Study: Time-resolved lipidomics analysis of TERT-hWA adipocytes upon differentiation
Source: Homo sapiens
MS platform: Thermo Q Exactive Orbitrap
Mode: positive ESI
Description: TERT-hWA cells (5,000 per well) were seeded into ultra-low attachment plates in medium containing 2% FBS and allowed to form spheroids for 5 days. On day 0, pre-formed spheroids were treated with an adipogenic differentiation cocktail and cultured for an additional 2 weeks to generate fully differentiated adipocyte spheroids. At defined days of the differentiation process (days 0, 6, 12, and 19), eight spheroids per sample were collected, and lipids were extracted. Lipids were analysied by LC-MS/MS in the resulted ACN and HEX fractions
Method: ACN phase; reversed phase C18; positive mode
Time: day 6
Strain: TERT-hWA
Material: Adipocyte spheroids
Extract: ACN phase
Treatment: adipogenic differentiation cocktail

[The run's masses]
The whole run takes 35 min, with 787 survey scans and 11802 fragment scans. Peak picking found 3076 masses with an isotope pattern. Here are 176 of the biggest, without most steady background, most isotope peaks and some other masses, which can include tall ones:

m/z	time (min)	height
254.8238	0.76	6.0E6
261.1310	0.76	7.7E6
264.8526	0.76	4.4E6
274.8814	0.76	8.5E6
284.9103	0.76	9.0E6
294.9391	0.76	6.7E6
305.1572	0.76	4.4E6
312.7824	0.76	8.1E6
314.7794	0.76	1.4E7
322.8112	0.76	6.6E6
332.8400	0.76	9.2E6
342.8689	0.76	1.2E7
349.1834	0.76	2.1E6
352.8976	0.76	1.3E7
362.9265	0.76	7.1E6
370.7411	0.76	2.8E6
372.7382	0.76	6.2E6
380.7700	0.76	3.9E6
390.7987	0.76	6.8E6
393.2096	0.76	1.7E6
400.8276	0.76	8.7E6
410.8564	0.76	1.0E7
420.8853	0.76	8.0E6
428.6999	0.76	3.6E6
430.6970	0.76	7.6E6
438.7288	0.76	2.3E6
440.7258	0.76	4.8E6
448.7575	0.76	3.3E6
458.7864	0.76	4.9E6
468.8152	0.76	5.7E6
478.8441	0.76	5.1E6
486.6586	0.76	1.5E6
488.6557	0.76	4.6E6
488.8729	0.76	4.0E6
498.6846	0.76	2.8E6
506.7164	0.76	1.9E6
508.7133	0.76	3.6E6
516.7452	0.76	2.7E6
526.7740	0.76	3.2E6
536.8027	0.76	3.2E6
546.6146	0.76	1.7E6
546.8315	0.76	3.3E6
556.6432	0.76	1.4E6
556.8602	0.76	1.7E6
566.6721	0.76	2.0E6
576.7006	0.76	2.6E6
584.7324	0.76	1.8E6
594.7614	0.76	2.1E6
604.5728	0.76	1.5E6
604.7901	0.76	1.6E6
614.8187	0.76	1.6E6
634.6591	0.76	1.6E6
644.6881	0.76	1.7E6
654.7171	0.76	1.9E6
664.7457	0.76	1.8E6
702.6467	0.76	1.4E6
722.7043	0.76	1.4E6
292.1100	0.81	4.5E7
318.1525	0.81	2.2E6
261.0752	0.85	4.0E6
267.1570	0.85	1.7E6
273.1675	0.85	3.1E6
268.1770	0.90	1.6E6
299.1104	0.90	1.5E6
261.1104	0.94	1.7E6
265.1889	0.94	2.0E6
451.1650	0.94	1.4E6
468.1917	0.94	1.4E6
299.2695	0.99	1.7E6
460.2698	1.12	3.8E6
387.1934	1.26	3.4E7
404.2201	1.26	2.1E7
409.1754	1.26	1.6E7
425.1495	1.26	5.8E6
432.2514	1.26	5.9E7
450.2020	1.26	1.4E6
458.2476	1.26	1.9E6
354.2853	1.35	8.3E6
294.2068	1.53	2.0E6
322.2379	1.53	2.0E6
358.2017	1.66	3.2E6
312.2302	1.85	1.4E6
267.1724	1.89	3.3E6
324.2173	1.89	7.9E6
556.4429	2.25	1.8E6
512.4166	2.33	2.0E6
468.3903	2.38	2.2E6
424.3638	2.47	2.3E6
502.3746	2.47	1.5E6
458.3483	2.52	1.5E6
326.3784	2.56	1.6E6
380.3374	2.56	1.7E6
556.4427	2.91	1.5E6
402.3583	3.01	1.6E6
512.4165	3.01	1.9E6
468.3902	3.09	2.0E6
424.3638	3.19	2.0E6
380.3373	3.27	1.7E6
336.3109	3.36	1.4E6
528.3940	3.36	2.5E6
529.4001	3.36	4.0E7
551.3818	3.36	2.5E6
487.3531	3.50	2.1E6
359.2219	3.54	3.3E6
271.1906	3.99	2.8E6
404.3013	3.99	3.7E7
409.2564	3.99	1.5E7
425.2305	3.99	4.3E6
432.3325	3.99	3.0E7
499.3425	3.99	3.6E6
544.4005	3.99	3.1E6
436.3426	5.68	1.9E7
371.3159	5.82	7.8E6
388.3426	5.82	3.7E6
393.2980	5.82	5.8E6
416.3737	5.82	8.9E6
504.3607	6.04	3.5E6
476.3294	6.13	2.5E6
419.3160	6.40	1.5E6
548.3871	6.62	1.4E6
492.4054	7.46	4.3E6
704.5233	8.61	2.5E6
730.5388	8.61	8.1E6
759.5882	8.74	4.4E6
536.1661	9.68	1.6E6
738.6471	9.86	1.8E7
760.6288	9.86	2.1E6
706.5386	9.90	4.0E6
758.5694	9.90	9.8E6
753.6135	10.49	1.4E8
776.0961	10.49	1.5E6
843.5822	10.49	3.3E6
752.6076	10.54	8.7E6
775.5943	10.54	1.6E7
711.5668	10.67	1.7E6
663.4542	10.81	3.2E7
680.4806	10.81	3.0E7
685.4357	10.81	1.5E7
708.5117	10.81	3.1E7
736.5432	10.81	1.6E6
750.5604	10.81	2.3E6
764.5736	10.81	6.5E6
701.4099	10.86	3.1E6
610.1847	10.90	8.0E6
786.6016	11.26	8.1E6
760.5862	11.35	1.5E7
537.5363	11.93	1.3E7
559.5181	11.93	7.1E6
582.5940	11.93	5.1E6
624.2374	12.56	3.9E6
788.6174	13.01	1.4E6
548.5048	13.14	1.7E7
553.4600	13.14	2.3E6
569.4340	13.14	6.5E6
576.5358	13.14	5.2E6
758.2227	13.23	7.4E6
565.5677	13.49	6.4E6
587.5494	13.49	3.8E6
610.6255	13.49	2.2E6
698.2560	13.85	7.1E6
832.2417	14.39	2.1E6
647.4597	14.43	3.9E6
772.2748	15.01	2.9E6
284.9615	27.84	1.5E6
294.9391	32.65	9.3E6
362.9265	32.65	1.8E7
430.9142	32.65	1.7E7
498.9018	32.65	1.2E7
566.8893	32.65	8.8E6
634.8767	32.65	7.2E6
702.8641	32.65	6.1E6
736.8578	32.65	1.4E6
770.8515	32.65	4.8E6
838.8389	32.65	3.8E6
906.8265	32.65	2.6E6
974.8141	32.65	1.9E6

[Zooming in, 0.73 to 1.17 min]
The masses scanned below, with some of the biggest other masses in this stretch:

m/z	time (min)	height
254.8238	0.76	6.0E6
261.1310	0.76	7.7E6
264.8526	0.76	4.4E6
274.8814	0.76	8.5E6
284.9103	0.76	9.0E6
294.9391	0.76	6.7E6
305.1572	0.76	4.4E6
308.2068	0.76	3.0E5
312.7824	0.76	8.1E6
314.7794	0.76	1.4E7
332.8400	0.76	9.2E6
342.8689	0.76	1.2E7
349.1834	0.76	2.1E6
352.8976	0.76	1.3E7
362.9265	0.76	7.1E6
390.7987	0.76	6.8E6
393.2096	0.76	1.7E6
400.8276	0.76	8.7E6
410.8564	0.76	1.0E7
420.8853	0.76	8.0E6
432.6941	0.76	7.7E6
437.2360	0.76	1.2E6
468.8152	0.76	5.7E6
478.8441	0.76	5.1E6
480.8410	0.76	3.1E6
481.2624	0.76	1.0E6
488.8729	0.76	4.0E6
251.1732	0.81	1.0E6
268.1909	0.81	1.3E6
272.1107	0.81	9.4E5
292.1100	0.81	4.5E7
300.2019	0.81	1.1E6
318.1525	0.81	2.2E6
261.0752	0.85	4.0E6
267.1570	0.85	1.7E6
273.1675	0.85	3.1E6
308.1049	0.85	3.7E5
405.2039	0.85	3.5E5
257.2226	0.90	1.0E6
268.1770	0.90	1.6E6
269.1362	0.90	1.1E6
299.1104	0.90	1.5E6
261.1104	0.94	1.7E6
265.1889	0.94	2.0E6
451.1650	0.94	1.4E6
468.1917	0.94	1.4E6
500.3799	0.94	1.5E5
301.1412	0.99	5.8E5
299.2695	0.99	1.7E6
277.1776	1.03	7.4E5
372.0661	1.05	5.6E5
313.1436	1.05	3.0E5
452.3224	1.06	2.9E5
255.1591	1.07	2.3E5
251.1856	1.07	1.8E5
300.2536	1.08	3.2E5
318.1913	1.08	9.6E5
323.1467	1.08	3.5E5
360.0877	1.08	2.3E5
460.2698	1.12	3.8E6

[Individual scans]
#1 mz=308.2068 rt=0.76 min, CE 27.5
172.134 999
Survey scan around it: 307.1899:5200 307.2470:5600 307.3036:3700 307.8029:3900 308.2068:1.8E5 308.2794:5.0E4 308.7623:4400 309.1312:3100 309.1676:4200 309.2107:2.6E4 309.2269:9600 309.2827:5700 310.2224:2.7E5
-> Ranked ion formulas (unconfirmed): C14H30NO6+, score 0.66. Low-mass fragments fit 172.134 C9H18NO2+.

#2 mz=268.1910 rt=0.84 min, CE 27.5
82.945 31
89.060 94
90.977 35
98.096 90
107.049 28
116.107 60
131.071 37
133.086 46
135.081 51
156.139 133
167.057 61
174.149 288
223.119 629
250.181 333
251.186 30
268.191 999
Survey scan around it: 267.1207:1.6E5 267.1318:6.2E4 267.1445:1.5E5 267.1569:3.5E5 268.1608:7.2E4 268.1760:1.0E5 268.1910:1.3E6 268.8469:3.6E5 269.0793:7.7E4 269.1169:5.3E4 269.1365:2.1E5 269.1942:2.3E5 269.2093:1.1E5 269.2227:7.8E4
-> Likely formula C15H25NO3 ([M+H]+, ion C15H26NO3+).
Assigned peaks: 268.191 C15H26NO3+ precursor | 250.181 C15H24NO2+ loss of H2O | 174.149 C9H20NO2+ loss of C6H6O | 156.139 C9H18NO+ | 135.081 C9H11O+ | 131.071 C6H11O3+ | 116.107 C6H14NO+ | 107.049 C7H7O+ | 98.096 C6H12N+

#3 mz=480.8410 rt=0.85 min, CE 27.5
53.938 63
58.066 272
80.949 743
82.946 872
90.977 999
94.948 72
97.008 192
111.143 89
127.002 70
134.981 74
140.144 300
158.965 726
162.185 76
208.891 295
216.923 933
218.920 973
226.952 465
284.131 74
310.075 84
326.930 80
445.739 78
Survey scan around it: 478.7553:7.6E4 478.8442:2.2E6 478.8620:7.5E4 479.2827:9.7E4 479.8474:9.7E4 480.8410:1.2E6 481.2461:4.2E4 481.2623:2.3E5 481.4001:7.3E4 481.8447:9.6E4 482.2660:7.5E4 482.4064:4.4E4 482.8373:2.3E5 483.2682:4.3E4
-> Reads as inorganic or metal-containing ion.

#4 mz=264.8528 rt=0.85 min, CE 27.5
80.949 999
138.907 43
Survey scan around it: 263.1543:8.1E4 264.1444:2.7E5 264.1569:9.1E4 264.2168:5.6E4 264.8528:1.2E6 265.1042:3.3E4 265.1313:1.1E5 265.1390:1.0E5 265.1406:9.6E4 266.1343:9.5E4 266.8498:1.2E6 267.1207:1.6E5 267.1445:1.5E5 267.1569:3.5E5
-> Reads as inorganic or metal-containing ion.

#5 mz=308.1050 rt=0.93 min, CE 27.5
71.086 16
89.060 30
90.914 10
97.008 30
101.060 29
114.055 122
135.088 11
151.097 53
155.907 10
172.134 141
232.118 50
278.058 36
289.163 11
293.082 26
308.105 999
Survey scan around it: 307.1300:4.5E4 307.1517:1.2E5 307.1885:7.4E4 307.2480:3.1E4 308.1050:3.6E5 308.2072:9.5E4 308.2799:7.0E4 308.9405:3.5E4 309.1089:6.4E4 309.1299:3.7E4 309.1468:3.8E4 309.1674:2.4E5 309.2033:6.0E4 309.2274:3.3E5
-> Ranked ion formulas (unconfirmed): C15H19NO4P+, score 0.16. Low-mass fragments fit 114.055 C5H8NO2+, 101.060 C5H9O2+, 89.060 C4H9O2+.

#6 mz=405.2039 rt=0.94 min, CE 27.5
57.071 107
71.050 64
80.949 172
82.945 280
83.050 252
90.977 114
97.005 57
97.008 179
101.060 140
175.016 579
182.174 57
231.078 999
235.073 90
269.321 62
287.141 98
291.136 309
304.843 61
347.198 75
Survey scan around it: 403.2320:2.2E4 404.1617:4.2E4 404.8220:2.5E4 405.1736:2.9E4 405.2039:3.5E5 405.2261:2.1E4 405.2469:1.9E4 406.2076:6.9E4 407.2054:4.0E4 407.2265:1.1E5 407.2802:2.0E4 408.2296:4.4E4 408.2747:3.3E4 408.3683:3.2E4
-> Ranked ion formulas (unconfirmed): C19H34O7P+, score 0.57. The first would be C19H33O7P as [M+H]+. Assuming C19H34O7P+: assigned ions: 347.198 C17H32O5P+, 291.136 C13H24O5P+, 287.141 C14H24O4P+, 235.073 C9H16O5P+, 231.078 C10H16O4P+, 175.016 C6H8O4P+, 101.060 C5H9O2+, 97.005 CH6O3P+, 83.050 C5H7O+, 71.050 C4H7O+, 57.071 C4H9+.

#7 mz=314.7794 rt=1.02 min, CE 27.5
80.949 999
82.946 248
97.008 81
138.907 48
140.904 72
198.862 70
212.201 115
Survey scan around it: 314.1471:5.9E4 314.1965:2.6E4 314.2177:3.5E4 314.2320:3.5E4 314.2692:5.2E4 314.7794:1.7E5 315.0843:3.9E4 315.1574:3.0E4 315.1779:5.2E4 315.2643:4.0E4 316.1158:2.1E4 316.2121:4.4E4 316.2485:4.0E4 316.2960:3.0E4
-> Reads as inorganic or metal-containing ion. The spectrum may be mixed.

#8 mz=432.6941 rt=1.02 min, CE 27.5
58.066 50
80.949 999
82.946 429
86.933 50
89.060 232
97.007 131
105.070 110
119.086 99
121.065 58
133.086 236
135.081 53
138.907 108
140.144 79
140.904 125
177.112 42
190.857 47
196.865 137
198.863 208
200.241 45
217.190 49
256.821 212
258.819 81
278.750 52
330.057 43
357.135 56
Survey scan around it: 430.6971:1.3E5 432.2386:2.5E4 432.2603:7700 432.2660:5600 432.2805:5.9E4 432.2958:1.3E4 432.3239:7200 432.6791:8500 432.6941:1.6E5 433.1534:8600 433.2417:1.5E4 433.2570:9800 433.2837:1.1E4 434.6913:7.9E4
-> Reads as inorganic or metal-containing ion.

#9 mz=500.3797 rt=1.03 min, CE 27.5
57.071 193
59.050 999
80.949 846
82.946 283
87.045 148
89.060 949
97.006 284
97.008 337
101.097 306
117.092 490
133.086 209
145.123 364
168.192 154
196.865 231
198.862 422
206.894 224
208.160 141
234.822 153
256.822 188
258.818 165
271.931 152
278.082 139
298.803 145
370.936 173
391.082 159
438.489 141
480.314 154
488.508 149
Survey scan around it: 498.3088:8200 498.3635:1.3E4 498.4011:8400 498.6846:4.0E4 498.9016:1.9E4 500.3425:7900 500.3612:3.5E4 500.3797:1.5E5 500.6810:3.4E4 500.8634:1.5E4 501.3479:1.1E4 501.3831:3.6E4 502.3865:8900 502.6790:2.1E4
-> Likely formula C24H50O9 ([M+NH4]+, ion C24H54NO9+). Some main peaks are unassigned, so the spectrum may be mixed.

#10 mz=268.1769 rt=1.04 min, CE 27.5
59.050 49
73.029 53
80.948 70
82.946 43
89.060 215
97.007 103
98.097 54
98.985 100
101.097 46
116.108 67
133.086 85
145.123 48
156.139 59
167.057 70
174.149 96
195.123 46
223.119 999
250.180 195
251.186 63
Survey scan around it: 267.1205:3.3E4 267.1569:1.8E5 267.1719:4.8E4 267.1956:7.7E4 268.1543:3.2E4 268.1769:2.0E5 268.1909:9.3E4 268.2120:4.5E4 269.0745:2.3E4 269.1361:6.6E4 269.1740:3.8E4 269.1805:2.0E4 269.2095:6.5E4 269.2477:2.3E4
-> Tentative composition C11H26NO6+. A better scan would help confirm this. The spectrum may be mixed.

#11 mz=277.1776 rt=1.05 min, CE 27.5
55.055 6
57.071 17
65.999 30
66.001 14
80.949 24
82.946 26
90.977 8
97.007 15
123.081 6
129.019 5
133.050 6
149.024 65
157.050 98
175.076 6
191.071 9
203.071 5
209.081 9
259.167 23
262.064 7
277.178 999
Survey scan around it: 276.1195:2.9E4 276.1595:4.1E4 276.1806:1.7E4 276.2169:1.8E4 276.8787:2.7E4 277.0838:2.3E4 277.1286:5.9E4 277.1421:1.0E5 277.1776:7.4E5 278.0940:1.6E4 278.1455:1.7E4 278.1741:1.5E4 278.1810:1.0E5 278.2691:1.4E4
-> Ion formula C15H26NaO3+; adduct and structure open. This ion alone may not settle the call.

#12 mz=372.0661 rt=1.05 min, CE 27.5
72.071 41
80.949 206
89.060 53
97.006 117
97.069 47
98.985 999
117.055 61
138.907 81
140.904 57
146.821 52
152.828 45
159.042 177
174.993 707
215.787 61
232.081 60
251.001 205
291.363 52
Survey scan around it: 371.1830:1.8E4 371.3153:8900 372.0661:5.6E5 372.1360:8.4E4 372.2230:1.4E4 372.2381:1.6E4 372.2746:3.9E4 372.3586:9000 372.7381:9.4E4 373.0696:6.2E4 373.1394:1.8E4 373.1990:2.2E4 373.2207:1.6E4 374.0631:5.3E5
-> Low-mass fragments fit 117.055 C5H9O3+, 89.060 C4H9O2+.

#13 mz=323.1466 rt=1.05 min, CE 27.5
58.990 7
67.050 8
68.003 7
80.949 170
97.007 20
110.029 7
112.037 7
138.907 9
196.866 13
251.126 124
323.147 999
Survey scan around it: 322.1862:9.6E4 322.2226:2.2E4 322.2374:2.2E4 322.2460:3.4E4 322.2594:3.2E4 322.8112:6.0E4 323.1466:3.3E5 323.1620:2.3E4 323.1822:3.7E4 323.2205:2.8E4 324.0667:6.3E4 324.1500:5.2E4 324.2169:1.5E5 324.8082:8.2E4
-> Ion formula C15H24NaO6+; adduct and structure open. This ion alone may not settle the call.

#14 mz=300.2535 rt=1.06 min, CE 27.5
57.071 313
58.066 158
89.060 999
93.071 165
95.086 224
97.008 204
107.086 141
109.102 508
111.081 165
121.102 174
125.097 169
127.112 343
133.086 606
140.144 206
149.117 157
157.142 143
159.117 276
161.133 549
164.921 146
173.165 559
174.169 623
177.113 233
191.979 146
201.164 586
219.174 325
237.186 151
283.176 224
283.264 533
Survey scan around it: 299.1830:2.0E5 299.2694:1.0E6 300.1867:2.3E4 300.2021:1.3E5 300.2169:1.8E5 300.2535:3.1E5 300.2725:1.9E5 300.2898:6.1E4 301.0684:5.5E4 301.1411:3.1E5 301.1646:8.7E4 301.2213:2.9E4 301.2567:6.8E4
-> Low-mass fragments fit 149.117 C7H17O3+, 140.144 C9H18N+, 133.086 C6H13O3+, 127.112 C8H15O+, 125.097 C8H13O+, 111.081 C7H11O+, 109.102 C8H13+, 95.086 C7H11+, 93.071 C7H9+, 89.060 C4H9O2+. The spectrum may be mixed.

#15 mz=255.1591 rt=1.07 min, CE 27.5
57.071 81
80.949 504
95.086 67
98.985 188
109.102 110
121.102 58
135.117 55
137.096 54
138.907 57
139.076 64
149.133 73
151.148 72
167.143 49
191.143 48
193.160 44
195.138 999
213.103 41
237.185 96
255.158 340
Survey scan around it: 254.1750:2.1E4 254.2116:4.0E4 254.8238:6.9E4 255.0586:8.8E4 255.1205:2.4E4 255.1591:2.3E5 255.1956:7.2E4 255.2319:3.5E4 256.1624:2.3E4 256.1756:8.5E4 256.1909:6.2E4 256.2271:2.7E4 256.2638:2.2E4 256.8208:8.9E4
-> Likely formula C14H22O4 ([M+H]+, ion C14H23O4+). The spectrum may be mixed.
Assigned peaks: 255.158 C14H23O4+ precursor | 195.138 C12H19O2+ loss of C2H4O2 | 193.160 C13H21O+ loss of CH2O3 | 191.143 C13H19O+ loss of CH2O2 + H2O | 167.143 C11H19O+ loss of C3H4O3 | 151.148 C11H19+ | 149.133 C11H17+ | 139.076 C8H11O2+ | 137.096 C9H13O+ | 135.117 C10H15+ | 121.102 C9H13+ | 109.102 C8H13+ | 95.086 C7H11+ | 57.071 C4H9+

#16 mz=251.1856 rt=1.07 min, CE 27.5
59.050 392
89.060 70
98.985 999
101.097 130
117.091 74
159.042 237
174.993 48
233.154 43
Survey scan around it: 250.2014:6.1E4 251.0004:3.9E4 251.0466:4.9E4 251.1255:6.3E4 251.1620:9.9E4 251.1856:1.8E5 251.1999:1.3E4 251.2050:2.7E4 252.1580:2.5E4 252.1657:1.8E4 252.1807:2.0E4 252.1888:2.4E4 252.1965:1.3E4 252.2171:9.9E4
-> Likely formula C12H26O5 ([M+H]+, ion C12H27O5+). Some main peaks are unassigned, so the spectrum may be mixed. The spectrum may be mixed.

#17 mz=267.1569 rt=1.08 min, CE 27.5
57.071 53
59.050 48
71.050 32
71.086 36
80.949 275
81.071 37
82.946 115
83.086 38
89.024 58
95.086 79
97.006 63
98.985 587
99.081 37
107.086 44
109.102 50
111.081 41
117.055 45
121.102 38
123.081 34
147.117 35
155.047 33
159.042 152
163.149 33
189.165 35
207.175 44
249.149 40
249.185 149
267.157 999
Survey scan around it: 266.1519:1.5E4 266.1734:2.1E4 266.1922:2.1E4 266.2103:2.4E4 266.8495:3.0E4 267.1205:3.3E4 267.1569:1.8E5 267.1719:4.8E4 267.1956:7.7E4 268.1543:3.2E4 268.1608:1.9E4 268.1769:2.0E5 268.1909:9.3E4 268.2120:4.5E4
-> Low-mass fragments fit 117.055 C5H9O3+, 111.081 C7H11O+, 109.102 C8H13+, 99.081 C6H11O+, 95.086 C7H11+, 89.024 C3H5O3+. The spectrum may be mixed.

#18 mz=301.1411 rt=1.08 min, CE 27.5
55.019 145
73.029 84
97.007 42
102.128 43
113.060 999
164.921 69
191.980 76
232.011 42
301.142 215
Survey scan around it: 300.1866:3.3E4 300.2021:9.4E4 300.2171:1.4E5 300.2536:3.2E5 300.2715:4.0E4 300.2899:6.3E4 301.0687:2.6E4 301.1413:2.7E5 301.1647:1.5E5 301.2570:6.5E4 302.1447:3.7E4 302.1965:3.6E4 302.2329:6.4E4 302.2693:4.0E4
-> Tentative composition C16H22NaO4+. A better scan would help confirm this. The spectrum may be mixed.
Assigned peaks: 301.142 C16H22NaO4+ precursor | 113.060 C6H9O2+ | 73.029 C3H5O2+ | 55.019 C3H3O+

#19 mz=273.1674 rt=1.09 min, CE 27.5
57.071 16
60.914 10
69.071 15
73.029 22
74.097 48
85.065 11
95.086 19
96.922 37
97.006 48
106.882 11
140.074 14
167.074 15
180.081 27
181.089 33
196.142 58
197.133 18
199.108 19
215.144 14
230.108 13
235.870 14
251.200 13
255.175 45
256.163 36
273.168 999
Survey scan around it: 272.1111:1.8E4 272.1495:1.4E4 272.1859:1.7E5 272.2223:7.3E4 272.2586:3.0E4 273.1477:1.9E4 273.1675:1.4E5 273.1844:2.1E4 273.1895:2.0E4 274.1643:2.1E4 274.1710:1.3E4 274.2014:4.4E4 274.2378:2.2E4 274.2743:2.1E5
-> Ion formula C12H26NaO5+; adduct and structure open. This ion alone may not settle the call. The spectrum may be mixed.

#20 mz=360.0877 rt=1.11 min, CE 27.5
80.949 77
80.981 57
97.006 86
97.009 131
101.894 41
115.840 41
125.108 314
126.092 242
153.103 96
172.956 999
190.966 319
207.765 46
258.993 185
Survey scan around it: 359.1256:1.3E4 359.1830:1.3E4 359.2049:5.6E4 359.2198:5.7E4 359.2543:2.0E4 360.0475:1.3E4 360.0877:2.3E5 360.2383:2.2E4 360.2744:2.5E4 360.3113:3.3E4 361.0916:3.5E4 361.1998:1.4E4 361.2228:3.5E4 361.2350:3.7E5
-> Ranked ion formulas (unconfirmed): C15H20Cl2N3O3+, score 0.15. Low-mass fragments fit 153.103 C8H13N2O+, 126.092 C7H12NO+, 125.108 C7H13N2+.

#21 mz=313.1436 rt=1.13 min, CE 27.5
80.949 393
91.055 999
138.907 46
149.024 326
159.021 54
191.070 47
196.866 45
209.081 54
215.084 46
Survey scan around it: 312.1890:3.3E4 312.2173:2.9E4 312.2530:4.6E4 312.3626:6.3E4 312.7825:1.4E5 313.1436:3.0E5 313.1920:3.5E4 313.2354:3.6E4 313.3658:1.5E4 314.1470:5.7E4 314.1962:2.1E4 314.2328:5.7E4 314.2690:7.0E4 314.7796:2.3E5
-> [M+H]+ of C19H20O4; probably Benzyl butyl phthalate, CCCCOC(=O)c1ccccc1C(=O)OCc1ccccc1 or a near isomer. Likely class: Benzene and substituted derivatives.
Assigned peaks: 209.081 C11H13O4+ | 191.070 C11H11O3+ | 149.024 C8H5O3+ | 91.055 C7H7+

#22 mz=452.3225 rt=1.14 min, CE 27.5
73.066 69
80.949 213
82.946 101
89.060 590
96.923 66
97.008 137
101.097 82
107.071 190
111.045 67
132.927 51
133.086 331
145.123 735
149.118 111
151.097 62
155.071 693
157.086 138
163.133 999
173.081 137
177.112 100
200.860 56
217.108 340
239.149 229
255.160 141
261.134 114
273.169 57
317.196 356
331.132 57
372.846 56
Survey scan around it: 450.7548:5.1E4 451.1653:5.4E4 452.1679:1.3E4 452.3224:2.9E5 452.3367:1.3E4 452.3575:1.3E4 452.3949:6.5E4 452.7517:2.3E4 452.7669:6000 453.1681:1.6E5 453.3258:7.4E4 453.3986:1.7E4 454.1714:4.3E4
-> [M+NH4]+ of C22H42O8, probably Bis[2-(2-butoxyethoxy)ethyl] hexandioate, CCCCOCCOCCOC(=O)CCCCC(=O)OCCOCCOCCCC.
Candidates for C22H42O8 [M+NH4]+, with the chance of each: Bis[2-(2-butoxyethoxy)ethyl] hexandioate, CCCCOCCOCCOC(=O)CCCCC(=O)OCCOCCOCCCC: 0.71 | none of these: 0.29
Assigned peaks: 239.149 C10H23O6+ | 217.108 C10H17O5+ | 177.112 C8H17O4+ | 173.081 C8H13O4+ | 163.133 C8H19O3+ | 157.086 C8H13O3+ | 155.071 C8H11O3+ | 151.097 C6H15O4+ | 149.118 C7H17O3+ | 145.123 C8H17O2+ | 133.086 C6H13O3+ | 111.045 C6H7O2+ | 107.071 C4H11O3+ | 101.097 C6H13O+ | 89.060 C4H9O2+ | 73.066 C4H9O+

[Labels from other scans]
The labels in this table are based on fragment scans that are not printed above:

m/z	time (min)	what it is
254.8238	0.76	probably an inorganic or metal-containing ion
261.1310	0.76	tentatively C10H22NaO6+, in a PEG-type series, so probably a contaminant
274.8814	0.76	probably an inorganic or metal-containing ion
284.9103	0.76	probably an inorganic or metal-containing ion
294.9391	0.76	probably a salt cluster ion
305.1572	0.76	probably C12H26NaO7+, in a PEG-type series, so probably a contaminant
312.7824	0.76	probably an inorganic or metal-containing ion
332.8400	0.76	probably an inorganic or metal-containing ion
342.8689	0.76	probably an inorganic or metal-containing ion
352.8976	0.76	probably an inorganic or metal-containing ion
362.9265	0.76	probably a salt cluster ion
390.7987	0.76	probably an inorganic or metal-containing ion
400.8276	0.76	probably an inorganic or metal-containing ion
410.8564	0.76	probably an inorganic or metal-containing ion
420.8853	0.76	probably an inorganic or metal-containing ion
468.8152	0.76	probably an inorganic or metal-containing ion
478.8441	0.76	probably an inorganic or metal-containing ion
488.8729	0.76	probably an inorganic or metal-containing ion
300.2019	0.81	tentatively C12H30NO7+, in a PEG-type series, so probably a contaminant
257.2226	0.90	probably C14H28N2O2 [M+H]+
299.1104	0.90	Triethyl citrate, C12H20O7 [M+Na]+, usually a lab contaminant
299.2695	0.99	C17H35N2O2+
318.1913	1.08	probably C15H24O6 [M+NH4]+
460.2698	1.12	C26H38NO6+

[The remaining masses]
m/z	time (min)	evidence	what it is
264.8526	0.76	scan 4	probably an inorganic or metal-containing ion
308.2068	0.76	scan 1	unlabelled
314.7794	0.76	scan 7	probably an inorganic or metal-containing ion
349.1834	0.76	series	probably an ethoxylated polymer, one of a series with steps of C2H4O
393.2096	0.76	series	probably an ethoxylated polymer, one of a series with steps of C2H4O
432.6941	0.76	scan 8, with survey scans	probably an isotope peak of 430.6970
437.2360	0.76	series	probably an ethoxylated polymer, one of a series with steps of C2H4O
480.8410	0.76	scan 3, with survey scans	probably an isotope peak of 478.8441
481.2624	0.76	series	probably an ethoxylated polymer, one of a series with steps of C2H4O
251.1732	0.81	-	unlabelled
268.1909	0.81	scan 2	probably C15H25NO3 [M+H]+
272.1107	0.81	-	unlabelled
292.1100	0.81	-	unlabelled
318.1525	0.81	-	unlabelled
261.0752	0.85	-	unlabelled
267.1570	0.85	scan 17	unlabelled
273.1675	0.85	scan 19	probably C12H26NaO5+ (the spectrum may be mixed)
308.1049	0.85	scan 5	unlabelled
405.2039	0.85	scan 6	unlabelled
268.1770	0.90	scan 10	tentatively C11H26NO6+ (the spectrum may be mixed)
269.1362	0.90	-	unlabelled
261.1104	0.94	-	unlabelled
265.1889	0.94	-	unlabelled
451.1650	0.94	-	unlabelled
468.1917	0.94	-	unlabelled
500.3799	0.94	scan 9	probably C24H50O9 [M+NH4]+ (the spectrum may be mixed)
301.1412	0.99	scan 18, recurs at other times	tentatively C16H22NaO4+ (the spectrum may be mixed) (perhaps background, or a peak's tail)
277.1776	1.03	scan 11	probably C15H26NaO3+
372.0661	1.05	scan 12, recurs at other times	unlabelled (perhaps background, or a peak's tail)
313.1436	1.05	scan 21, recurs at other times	likely Benzyl butyl phthalate or an isomer, C19H20O4 [M+H]+, usually a lab contaminant (perhaps background, or a peak's tail)
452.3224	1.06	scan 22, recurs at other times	likely Bis[2-(2-butoxyethoxy)ethyl] hexandioate, C22H42O8 [M+NH4]+, usually a lab contaminant (perhaps background, or a peak's tail)
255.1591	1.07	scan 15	probably C14H22O4 [M+H]+ (the spectrum may be mixed)
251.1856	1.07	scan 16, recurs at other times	probably C12H26O5 [M+H]+ (the spectrum may be mixed) (perhaps background, or a peak's tail)
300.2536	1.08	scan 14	unlabelled
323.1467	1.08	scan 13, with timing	probably [M+Na]+ of the molecule that gives 318.1913 (C15H24O6)
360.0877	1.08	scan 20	unlabelled

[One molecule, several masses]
- At 1.08 min, 2 masses probably come from one molecule, C15H24O6: 318.1913 [M+NH4]+ and 323.1467 [M+Na]+.